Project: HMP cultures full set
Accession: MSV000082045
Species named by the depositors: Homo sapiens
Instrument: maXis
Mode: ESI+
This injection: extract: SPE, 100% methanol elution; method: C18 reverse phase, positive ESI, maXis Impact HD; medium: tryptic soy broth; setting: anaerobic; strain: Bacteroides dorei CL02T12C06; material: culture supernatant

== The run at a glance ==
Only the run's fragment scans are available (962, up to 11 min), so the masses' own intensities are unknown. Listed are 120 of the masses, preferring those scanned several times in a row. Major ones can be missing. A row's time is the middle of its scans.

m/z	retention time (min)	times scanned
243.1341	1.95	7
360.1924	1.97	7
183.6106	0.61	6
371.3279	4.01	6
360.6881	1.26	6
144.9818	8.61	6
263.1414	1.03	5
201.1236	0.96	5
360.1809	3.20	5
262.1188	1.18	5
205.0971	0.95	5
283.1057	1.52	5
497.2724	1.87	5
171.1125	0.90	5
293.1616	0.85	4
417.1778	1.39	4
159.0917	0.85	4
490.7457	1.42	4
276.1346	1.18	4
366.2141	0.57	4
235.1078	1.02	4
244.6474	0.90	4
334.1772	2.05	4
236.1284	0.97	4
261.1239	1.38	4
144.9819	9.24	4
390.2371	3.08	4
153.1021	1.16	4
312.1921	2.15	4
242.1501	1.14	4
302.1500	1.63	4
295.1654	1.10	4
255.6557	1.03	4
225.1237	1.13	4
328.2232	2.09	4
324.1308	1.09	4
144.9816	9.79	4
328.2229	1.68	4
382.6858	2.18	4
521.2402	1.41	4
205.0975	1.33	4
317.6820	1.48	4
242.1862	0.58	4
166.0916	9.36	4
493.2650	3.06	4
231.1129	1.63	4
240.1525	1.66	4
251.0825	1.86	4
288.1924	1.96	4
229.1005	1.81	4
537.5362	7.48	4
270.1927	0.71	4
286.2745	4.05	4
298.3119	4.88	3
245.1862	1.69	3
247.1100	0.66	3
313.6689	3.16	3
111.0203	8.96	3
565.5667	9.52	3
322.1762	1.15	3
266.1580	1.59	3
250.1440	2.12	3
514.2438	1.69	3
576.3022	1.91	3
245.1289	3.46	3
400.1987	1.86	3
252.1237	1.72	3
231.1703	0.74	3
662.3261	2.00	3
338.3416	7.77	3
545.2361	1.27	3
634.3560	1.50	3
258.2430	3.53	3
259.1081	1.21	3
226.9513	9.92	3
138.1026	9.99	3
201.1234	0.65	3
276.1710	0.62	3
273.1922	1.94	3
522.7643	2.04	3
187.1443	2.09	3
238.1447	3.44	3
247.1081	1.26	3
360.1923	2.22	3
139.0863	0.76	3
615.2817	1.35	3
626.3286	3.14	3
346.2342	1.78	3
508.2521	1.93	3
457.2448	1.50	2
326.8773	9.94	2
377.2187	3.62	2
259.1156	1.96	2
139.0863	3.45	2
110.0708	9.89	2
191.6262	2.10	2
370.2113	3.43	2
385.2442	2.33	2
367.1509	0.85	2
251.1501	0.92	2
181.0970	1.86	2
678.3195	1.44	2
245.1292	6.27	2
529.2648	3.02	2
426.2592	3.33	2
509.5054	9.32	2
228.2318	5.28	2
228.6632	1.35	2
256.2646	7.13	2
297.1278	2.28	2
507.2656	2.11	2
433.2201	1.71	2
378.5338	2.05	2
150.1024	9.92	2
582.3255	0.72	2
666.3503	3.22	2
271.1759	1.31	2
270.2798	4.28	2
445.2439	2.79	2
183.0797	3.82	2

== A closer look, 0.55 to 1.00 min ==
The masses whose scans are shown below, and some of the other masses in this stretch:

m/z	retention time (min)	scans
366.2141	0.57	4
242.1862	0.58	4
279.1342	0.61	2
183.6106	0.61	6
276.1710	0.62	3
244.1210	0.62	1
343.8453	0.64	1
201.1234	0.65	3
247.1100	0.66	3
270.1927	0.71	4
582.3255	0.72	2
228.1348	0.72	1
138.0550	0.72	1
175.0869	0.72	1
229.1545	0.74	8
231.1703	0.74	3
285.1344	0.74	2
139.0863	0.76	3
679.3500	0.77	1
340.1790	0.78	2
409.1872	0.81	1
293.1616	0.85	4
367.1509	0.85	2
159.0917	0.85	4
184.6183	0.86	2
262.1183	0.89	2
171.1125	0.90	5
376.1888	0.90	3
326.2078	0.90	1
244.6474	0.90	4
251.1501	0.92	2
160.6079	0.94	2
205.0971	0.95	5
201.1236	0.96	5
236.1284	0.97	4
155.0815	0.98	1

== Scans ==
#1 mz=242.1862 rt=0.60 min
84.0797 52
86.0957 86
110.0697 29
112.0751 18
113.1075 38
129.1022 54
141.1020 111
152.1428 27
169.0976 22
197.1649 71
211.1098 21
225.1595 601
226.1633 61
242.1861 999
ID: C12H24N3O2+; most likely C12H23N3O2 as [M+H]+. No structure assigned.
Assigned peaks: m/z 242.1861 C12H24N3O2+ (precursor) | m/z 225.1595 C12H21N2O2+ | m/z 197.1649 C11H21N2O+ | m/z 152.1428 C10H18N+ | m/z 141.1020 C7H13N2O+ | m/z 129.1022 C6H13N2O+ | m/z 113.1075 C6H13N2+ | m/z 110.0697 C5H8N3+ | m/z 86.0957 C5H12N+ | m/z 84.0797 C5H10N+
Chance of each structure for C12H23N3O2 [M+H]+: 3-(4-aminobutyl)-6-(2-methylpropyl)piperazine-2,5-dione, CC(C)CC1NC(=O)C(CCCCN)NC1=O (0.40) | 3-(4-aminobutyl)-6-[(2S)-butan-2-yl]piperazine-2,5-dione, CCC(C)C1NC(=O)C(CCCCN)NC1=O (in silico) (0.10) | none of these (0.50)

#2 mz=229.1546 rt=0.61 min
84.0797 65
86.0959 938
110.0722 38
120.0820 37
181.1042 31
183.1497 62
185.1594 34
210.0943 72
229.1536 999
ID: C11H21N2O3+; most likely C11H20N2O3 as [M+H]+. No structure assigned. Class: Carboxylic acids and derivatives.
Assigned peaks: m/z 229.1536 C11H21N2O3+ (precursor) | m/z 183.1497 C10H19N2O+ | m/z 86.0959 C5H12N+ | m/z 84.0797 C5H10N+

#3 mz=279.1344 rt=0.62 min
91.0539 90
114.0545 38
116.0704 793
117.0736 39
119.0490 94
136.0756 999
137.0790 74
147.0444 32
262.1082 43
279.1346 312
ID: tyrosyl-proline, C14H18N2O4, [M+H]+, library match (level 2). SMILES NC(Cc1ccc(O)cc1)C(=O)N1CCCC1C(=O)O.
Assigned peaks: m/z 279.1346 C14H19N2O4+ (precursor) | m/z 262.1082 C14H16NO4+ | m/z 147.0444 C9H7O2+ | m/z 136.0756 C8H10NO+ tyrosine immonium | m/z 119.0490 C8H7O+ | m/z 116.0704 C5H10NO2+ | m/z 114.0545 C5H8NO2+ | m/z 91.0539 C7H7+ benzyl/tropylium

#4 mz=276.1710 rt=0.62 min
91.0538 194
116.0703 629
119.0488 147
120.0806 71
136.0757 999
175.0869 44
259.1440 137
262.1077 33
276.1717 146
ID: C15H22N3O2+; most likely C15H21N3O2 as [M+H]+. No structure assigned. Class: Carboxylic acids and derivatives.
Assigned peaks: m/z 276.1717 C15H22N3O2+ (precursor) | m/z 259.1440 C15H19N2O2+ | m/z 175.0869 C10H11N2O+ | m/z 136.0757 C8H10NO+ | m/z 119.0488 C8H7O+ | m/z 116.0703 C5H10NO2+ | m/z 91.0538 C7H7+
Chance of each structure for C15H21N3O2 [M+H]+: 3-(4-aminobutyl)-6-benzylpiperazine-2,5-dione, NCCCCC1NC(=O)C(Cc2ccccc2)NC1=O (0.22) | CC(C)C1(C)N=C(C(N)Cc2ccc(O)cc2)NC1=O (0.06) | none of these (0.72)

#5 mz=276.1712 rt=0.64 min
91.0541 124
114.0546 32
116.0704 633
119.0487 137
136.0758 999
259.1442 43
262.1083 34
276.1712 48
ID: C15H22N3O2+; most likely C15H21N3O2 as [M+H]+. No structure assigned. Class: Carboxylic acids and derivatives.
Assigned peaks: m/z 276.1712 C15H22N3O2+ (precursor) | m/z 259.1442 C15H19N2O2+ | m/z 136.0758 C8H10NO+ | m/z 119.0487 C8H7O+ | m/z 116.0704 C5H10NO2+ | m/z 91.0541 C7H7+
Chance of each structure for C15H21N3O2 [M+H]+: 3-(4-aminobutyl)-6-benzylpiperazine-2,5-dione, NCCCCC1NC(=O)C(Cc2ccccc2)NC1=O (0.22) | CC(C)C1(C)N=C(C(N)Cc2ccc(O)cc2)NC1=O (0.06) | none of these (0.72)

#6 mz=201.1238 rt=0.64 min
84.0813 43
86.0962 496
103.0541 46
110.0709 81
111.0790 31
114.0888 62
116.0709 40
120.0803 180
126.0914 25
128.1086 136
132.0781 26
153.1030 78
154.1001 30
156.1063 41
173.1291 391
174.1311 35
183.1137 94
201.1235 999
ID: C9H17N2O3+; most likely C9H16N2O3 as [M+H]+. No structure assigned.
Assigned peaks: m/z 201.1235 C9H17N2O3+ (precursor) | m/z 183.1137 C9H15N2O2+ | m/z 173.1291 C8H17N2O2+ | m/z 153.1030 C8H13N2O+ | m/z 126.0914 C7H12NO+ | m/z 116.0709 C5H10NO2+ | m/z 111.0790 C7H11O+ | m/z 103.0541 C8H7+ | m/z 86.0962 C5H12N+ | m/z 84.0813 C5H10N+

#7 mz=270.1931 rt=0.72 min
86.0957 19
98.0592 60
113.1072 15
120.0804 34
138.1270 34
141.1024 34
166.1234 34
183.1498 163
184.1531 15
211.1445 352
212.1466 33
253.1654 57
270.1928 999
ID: C12H24N5O2+; most likely C12H23N5O2 as [M+H]+. No structure assigned.
Assigned peaks: m/z 270.1928 C12H24N5O2+ (precursor) | m/z 253.1654 C12H21N4O2+ | m/z 211.1445 C11H19N2O2+ | m/z 183.1498 C10H19N2O+ | m/z 166.1234 C10H16NO+ | m/z 141.1024 C7H13N2O+ | m/z 138.1270 C9H16N+ | m/z 113.1072 C6H13N2+ | m/z 98.0592 C5H8NO+ | m/z 86.0957 C5H12N+
Chance of each structure for C12H23N5O2 [M+H]+: cyclo(L-Leu-Arg), CC(C)CC1NC(=O)C(CCCNC(=N)N)NC1=O (0.44) | CCC(C)C1NC(=O)C(CCCNC(=N)N)NC1=O (in silico) (0.07) | none of these (0.49)

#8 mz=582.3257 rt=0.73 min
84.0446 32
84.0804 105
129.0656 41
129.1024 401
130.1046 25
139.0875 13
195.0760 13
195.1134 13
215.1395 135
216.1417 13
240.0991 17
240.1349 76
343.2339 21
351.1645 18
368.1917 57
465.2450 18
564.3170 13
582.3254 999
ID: C26H44N7O8+; most likely C26H43N7O8 as [M+H]+. No structure assigned. Class: Polypeptides.
Assigned peaks: m/z 582.3254 C26H44N7O8+ (precursor) | m/z 368.1917 C16H26N5O5+ | m/z 351.1645 C16H23N4O5+ | m/z 343.2339 C16H31N4O4+ | m/z 215.1395 C10H19N2O3+ | m/z 129.1024 C6H13N2O+ | m/z 129.0656 C5H9N2O2+ | m/z 84.0804 C5H10N+ | m/z 84.0446 C4H6NO+

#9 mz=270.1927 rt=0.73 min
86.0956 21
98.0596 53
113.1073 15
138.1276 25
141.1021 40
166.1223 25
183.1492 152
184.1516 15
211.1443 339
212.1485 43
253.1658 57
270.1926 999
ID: C12H24N5O2+; most likely C12H23N5O2 as [M+H]+. No structure assigned.
Assigned peaks: m/z 270.1926 C12H24N5O2+ (precursor) | m/z 253.1658 C12H21N4O2+ | m/z 211.1443 C11H19N2O2+ | m/z 183.1492 C10H19N2O+ | m/z 166.1223 C10H16NO+ | m/z 141.1021 C7H13N2O+ | m/z 138.1276 C9H16N+ | m/z 113.1073 C6H13N2+ | m/z 98.0596 C5H8NO+ | m/z 86.0956 C5H12N+
Chance of each structure for C12H23N5O2 [M+H]+: cyclo(L-Leu-Arg), CC(C)CC1NC(=O)C(CCCNC(=N)N)NC1=O (0.44) | CCC(C)C1NC(=O)C(CCCNC(=N)N)NC1=O (in silico) (0.07) | none of these (0.49)

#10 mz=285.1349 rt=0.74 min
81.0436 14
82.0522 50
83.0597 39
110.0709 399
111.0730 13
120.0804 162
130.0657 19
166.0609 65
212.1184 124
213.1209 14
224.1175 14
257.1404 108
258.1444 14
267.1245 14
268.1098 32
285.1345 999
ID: The ion is C15H17N4O2+.
Assigned peaks: m/z 285.1345 C15H17N4O2+ (precursor) | m/z 257.1404 C14H17N4O+ | m/z 212.1184 C13H14N3+ | m/z 166.0609 C7H8N3O2+ | m/z 130.0657 C9H8N+ | m/z 110.0709 C5H8N3+ | m/z 83.0597 C4H7N2+
Chance of each structure: CYCLO(-HIS-PHE), O=C1NC(Cc2cnc[nH]2)C(=O)NC1Cc1ccccc1 as [M+H]+ (0.49) | Phe-his, NC(Cc1ccccc1)C(=O)NC(Cc1cnc[nH]1)C(=O)O as [M+H-H2O]+ (0.14) | none of these (0.37)

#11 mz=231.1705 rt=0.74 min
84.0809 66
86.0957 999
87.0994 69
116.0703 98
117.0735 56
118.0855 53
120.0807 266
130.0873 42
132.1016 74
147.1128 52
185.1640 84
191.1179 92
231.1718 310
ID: The ion is C11H23N2O3+.
Assigned peaks: m/z 231.1718 C11H23N2O3+ (precursor) | m/z 185.1640 C10H21N2O+ | m/z 147.1128 C6H15N2O2+ | m/z 132.1016 C6H14NO2+ | m/z 118.0855 C5H12NO2+ | m/z 116.0703 C5H10NO2+ | m/z 86.0957 C5H12N+ | m/z 84.0809 C5H10N+

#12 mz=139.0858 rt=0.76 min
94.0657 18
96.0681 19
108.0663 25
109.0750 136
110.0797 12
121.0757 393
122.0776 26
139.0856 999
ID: C7H11N2O+; most likely C7H10N2O as [M+H]+. No structure assigned.
Assigned peaks: m/z 139.0856 C7H11N2O+ (precursor) | m/z 121.0757 C7H9N2+ | m/z 109.0750 C6H9N2+ | m/z 94.0657 C6H8N+
Chance of each structure for C7H10N2O [M+H]+: 2-(3-methylpyrazin-2-yl)ethanol, Cc1nccnc1CCO (0.30) | 2-(6-methylpyrazin-2-yl)ethanol, Cc1cncc(CCO)n1 (0.21) | 2-(5-methylpyrazin-2-yl)ethanol, Cc1cnc(CCO)cn1 (0.05) | 3-(2-methyl-1H-imidazol-5-yl)prop-2-en-1-ol, Cc1ncc(C=CCO)[nH]1 (0.03) | none of these (0.41)

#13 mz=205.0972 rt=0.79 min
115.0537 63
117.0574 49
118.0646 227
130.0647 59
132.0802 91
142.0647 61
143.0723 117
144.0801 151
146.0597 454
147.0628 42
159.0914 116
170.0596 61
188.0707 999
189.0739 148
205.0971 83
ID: Neutral formula C11H12N2O2 ([M+H]+); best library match Tryptophan, SMILES c12ccccc1c(CC(N)C(=O)O)c[nH]2. The isomer O=C(O)CNCc1c[nH]c2ccccc12 fits about as well.
Assigned peaks: m/z 205.0971 C11H13N2O2+ (precursor) | m/z 188.0707 C11H10NO2+ | m/z 170.0596 C11H8NO+ | m/z 159.0914 C10H11N2+ | m/z 146.0597 C9H8NO+ | m/z 144.0801 C10H10N+ | m/z 143.0723 C10H9N+• | m/z 142.0647 C10H8N+ | m/z 132.0802 C9H10N+ | m/z 130.0647 C9H8N+ | m/z 118.0646 C8H8N+ | m/z 115.0537 C9H7+

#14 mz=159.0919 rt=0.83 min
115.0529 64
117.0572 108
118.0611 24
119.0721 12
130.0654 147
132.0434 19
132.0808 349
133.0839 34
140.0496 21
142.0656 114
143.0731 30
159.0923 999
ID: C10H11N2+; most likely C10H10N2 as [M+H]+. No structure assigned.
Assigned peaks: m/z 159.0923 C10H11N2+ (precursor) | m/z 142.0656 C10H8N+ | m/z 132.0808 C9H10N+ | m/z 130.0654 C9H8N+ | m/z 117.0572 C8H7N+• | m/z 115.0529 C9H7+
Chance of each structure for C10H10N2 [M+H]+: 1,2,3,4-tetrahydropyrrolo[2,3-b]indole, c1ccc2c3c([nH]c2c1)NCC3 (0.39) | 3-(aziridin-2-yl)-1H-indole, c1ccc2c(C3CN3)c[nH]c2c1 (0.10) | 2-(1H-indol-3-yl)ethanimine, N=CCc1c[nH]c2ccccc12 (0.06) | none of these (0.45)

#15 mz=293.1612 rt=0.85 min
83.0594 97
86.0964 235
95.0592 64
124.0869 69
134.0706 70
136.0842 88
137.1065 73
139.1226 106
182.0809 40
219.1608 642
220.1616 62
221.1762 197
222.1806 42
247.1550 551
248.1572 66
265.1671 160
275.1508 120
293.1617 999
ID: The ion is C14H21N4O3+. Class: Carboxylic acids and derivatives.
Assigned peaks: m/z 293.1617 C14H21N4O3+ (precursor) | m/z 275.1508 C14H19N4O2+ | m/z 265.1671 C13H21N4O2+ | m/z 247.1550 C13H19N4O+ | m/z 221.1762 C12H21N4+ | m/z 219.1608 C12H19N4+ | m/z 182.0809 C9H12NO3+ | m/z 139.1226 C8H15N2+ | m/z 137.1065 C8H13N2+ | m/z 134.0706 C7H8N3+ | m/z 124.0869 C6H10N3+ | m/z 95.0592 C5H7N2+ | m/z 86.0964 C5H12N+ | m/z 83.0594 C4H7N2+
Chance of each structure for C14H20N4O3 [M+H]+: CC(C)CC1NC=CN(C(Cc2cnc[nH]2)C(=O)O)C1=O (in silico) (0.10) | none of these (0.90)

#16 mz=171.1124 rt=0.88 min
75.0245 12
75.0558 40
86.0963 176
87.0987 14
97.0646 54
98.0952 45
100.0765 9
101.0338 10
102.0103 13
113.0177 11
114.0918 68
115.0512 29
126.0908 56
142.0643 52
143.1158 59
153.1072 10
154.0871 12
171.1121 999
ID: C8H15N2O2+; most likely C8H14N2O2 as [M+H]+. No structure assigned.
Assigned peaks: m/z 171.1121 C8H15N2O2+ (precursor) | m/z 126.0908 C7H12NO+ | m/z 114.0918 C6H12NO+ | m/z 101.0338 C3H5N2O2+ | m/z 100.0765 C5H10NO+ | m/z 98.0952 C6H12N+ | m/z 97.0646 C6H9O+ | m/z 86.0963 C5H12N+ | m/z 75.0558 C2H7N2O+
Chance of each structure for C8H14N2O2 [M+H]+: CCC(C)C1NC(=O)CNC1=O (0.23) | 3-(2-methylpropyl)piperazine-2,5-dione, CC(C)CC1NC(=O)CNC1=O (0.18) | 3,3-diethylpiperazine-2,5-dione, CCC1(CC)NC(=O)CNC1=O (0.08) | 3-butylpiperazine-2,5-dione, CCCCC1NC(=O)CNC1=O (0.05) | none of these (0.46)

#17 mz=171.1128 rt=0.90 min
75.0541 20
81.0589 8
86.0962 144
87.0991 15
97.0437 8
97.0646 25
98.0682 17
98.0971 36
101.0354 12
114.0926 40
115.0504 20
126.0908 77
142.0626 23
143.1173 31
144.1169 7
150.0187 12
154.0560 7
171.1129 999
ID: C8H15N2O2+; most likely C8H14N2O2 as [M+H]+. No structure assigned.
Assigned peaks: m/z 171.1129 C8H15N2O2+ (precursor) | m/z 143.1173 C7H15N2O+ | m/z 126.0908 C7H12NO+ | m/z 115.0504 C4H7N2O2+ | m/z 101.0354 C3H5N2O2+ | m/z 98.0971 C6H12N+ | m/z 97.0646 C6H9O+ | m/z 86.0962 C5H12N+ | m/z 75.0541 C2H7N2O+
Chance of each structure for C8H14N2O2 [M+H]+: CCC(C)C1NC(=O)CNC1=O (0.23) | 3-(2-methylpropyl)piperazine-2,5-dione, CC(C)CC1NC(=O)CNC1=O (0.18) | 3,3-diethylpiperazine-2,5-dione, CCC1(CC)NC(=O)CNC1=O (0.08) | 3-butylpiperazine-2,5-dione, CCCCC1NC(=O)CNC1=O (0.05) | none of these (0.46)

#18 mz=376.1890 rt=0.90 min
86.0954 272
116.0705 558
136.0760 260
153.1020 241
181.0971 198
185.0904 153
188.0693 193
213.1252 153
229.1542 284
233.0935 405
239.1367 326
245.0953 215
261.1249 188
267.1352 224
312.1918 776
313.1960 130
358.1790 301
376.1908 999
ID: C16H30N3O5S+; most likely C16H29N3O5S as [M+H]+. No structure assigned.
Assigned peaks: m/z 376.1908 C16H30N3O5S+ (precursor) | m/z 358.1790 C16H28N3O4S+ | m/z 261.1249 C11H21N2O3S+ | m/z 245.0953 C10H17N2O3S+ | m/z 239.1367 C12H19N2O3+ | m/z 233.0935 C9H17N2O3S+ | m/z 229.1542 C11H21N2O3+ | m/z 188.0693 C11H10NO2+ | m/z 185.0904 C8H13N2O3+ | m/z 181.0971 C9H13N2O2+ | m/z 153.1020 C8H13N2O+ | m/z 136.0760 C8H10NO+ | m/z 116.0705 C5H10NO2+ | m/z 86.0954 C5H12N+

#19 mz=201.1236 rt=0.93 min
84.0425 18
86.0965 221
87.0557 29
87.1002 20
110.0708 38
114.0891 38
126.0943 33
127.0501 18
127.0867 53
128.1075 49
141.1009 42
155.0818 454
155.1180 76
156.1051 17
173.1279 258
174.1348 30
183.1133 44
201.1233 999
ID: C9H17N2O3+; most likely C9H16N2O3 as [M+H]+. No structure assigned. Class: Carboxylic acids and derivatives.
Assigned peaks: m/z 201.1233 C9H17N2O3+ (precursor) | m/z 183.1133 C9H15N2O2+ | m/z 173.1279 C8H17N2O2+ | m/z 155.1180 C8H15N2O+ | m/z 155.0818 C7H11N2O2+ | m/z 141.1009 C7H13N2O+ | m/z 128.1075 C7H14NO+ | m/z 127.0867 C6H11N2O+ | m/z 87.0557 C3H7N2O+ | m/z 86.0965 C5H12N+
Chance of each structure for C9H16N2O3 [M+H]+: CC(C)CC1N=C(O)C(CO)N=C1O (0.32) | Cyclo-(Ile-Ser), CCC(C)C1NC(=O)C(CO)NC1=O (0.15) | 1,3-diethyl-6-(hydroxymethyl)piperazine-2,5-dione, CCC1NC(=O)C(CO)N(CC)C1=O (0.06) | none of these (0.47)

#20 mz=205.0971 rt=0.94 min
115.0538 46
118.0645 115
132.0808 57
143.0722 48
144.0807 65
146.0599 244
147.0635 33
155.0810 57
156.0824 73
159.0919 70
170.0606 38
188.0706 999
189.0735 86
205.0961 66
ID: [M+H]+, C11H12N2O2, c1ccc2c(CC(N)C(=O)O)c[nH]c2c1, Tryptophan [level 2] Could also be O=C(O)CNCc1c[nH]c2ccccc12.
Assigned peaks: m/z 205.0961 C11H13N2O2+ (precursor) | m/z 188.0706 C11H10NO2+ | m/z 170.0606 C11H8NO+ | m/z 159.0919 C10H11N2+ | m/z 146.0599 C9H8NO+ | m/z 144.0807 C10H10N+ | m/z 132.0808 C9H10N+ | m/z 118.0645 C8H8N+ | m/z 115.0538 C9H7+

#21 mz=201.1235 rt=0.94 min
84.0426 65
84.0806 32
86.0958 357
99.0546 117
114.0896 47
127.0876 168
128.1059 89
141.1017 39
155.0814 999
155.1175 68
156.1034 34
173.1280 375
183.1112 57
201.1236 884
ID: C9H17N2O3+; most likely C9H16N2O3 as [M+H]+. No structure assigned.
Assigned peaks: m/z 201.1236 C9H17N2O3+ (precursor) | m/z 183.1112 C9H15N2O2+ | m/z 173.1280 C8H17N2O2+ | m/z 155.1175 C8H15N2O+ | m/z 155.0814 C7H11N2O2+ | m/z 128.1059 C7H14NO+ | m/z 99.0546 C4H7N2O+ | m/z 86.0958 C5H12N+
Chance of each structure for C9H16N2O3 [M+H]+: CC(C)CC1N=C(O)C(CO)N=C1O (0.32) | Cyclo-(Ile-Ser), CCC(C)C1NC(=O)C(CO)NC1=O (0.15) | 1,3-diethyl-6-(hydroxymethyl)piperazine-2,5-dione, CCC1NC(=O)C(CO)N(CC)C1=O (0.06) | none of these (0.47)

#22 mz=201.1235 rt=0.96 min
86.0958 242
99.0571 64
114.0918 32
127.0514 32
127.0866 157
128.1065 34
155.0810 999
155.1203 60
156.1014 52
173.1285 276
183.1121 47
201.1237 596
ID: C9H17N2O3+; most likely C9H16N2O3 as [M+H]+. No structure assigned.
Assigned peaks: m/z 201.1237 C9H17N2O3+ (precursor) | m/z 183.1121 C9H15N2O2+ | m/z 173.1285 C8H17N2O2+ | m/z 156.1014 C8H14NO2+ | m/z 155.0810 C7H11N2O2+ | m/z 127.0866 C6H11N2O+ | m/z 86.0958 C5H12N+
Chance of each structure for C9H16N2O3 [M+H]+: CC(C)CC1N=C(O)C(CO)N=C1O (0.32) | Cyclo-(Ile-Ser), CCC(C)C1NC(=O)C(CO)NC1=O (0.15) | 1,3-diethyl-6-(hydroxymethyl)piperazine-2,5-dione, CCC1NC(=O)C(CO)N(CC)C1=O (0.06) | none of these (0.47)

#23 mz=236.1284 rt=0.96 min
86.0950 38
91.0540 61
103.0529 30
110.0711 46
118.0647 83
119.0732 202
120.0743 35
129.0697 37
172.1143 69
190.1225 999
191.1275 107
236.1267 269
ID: C13H18NO3+; most likely C13H17NO3 as [M+H]+. No structure assigned.
Assigned peaks: m/z 236.1267 C13H18NO3+ (precursor) | m/z 190.1225 C12H16NO+ | m/z 119.0732 C8H9N+• | m/z 118.0647 C8H8N+ | m/z 91.0540 C7H7+
Chance of each structure for C13H17NO3 [M+H]+: CC(=O)C(C)NC(Cc1ccccc1)C(=O)O (in silico) (0.11) | none of these (0.89)

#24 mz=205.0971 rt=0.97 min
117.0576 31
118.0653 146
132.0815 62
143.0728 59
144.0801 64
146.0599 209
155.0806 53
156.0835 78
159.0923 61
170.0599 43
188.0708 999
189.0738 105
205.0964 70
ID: Neutral formula C11H12N2O2 ([M+H]+); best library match Tryptophan, SMILES NC(Cc1c[nH]c2ccccc12)C(=O)O. Could also be O=C(O)CNCc1c[nH]c2ccccc12.
Assigned peaks: m/z 205.0964 C11H13N2O2+ (precursor) | m/z 188.0708 C11H10NO2+ | m/z 170.0599 C11H8NO+ | m/z 159.0923 C10H11N2+ | m/z 146.0599 C9H8NO+ | m/z 144.0801 C10H10N+ | m/z 132.0815 C9H10N+ | m/z 118.0653 C8H8N+

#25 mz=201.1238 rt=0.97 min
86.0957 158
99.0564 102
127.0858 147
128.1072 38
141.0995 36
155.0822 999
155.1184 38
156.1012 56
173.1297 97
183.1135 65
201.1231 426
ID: C9H17N2O3+; most likely C9H16N2O3 as [M+H]+. No structure assigned. Class: Carboxylic acids and derivatives.
Assigned peaks: m/z 201.1231 C9H17N2O3+ (precursor) | m/z 183.1135 C9H15N2O2+ | m/z 156.1012 C8H14NO2+ | m/z 155.0822 C7H11N2O2+ | m/z 127.0858 C6H11N2O+ | m/z 86.0957 C5H12N+
Chance of each structure for C9H16N2O3 [M+H]+: CC(C)CC1N=C(O)C(CO)N=C1O (0.32) | Cyclo-(Ile-Ser), CCC(C)C1NC(=O)C(CO)NC1=O (0.15) | 1,3-diethyl-6-(hydroxymethyl)piperazine-2,5-dione, CCC1NC(=O)C(CO)N(CC)C1=O (0.06) | none of these (0.47)

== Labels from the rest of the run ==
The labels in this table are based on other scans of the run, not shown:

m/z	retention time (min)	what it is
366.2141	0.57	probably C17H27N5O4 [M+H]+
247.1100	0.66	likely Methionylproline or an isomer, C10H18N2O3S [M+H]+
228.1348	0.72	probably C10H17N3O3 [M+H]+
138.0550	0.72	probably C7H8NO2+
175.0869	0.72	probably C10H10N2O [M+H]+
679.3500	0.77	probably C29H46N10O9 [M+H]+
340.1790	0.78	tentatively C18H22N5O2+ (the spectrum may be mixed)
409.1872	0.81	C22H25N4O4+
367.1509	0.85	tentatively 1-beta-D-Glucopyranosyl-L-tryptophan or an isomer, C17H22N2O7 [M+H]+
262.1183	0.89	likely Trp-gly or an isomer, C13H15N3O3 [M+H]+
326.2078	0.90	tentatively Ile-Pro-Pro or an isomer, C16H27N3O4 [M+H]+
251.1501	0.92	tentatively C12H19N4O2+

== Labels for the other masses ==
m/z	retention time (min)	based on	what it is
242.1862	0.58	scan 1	probably C12H23N3O2 [M+H]+
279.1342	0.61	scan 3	putatively tyrosyl-proline, C14H18N2O4 [M+H]+
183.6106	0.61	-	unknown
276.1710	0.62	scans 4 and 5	probably C15H21N3O2 [M+H]+
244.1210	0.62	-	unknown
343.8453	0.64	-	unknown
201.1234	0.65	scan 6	probably C9H16N2O3 [M+H]+
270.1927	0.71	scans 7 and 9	probably C12H23N5O2 [M+H]+
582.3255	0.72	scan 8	probably C26H43N7O8 [M+H]+
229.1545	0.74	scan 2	probably C11H20N2O3 [M+H]+
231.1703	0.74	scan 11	C11H23N2O3+
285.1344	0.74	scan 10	C15H17N4O2+
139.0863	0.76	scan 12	probably C7H10N2O [M+H]+
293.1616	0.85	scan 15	C14H21N4O3+
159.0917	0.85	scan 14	probably C10H10N2 [M+H]+
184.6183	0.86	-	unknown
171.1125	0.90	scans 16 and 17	probably C8H14N2O2 [M+H]+
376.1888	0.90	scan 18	probably C16H29N3O5S [M+H]+
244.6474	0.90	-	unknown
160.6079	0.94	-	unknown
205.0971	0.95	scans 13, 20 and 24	putatively Tryptophan or an isomer, C11H12N2O2 [M+H]+
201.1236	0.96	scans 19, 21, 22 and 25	probably C9H16N2O3 [M+H]+
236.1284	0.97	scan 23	probably C13H17NO3 [M+H]+
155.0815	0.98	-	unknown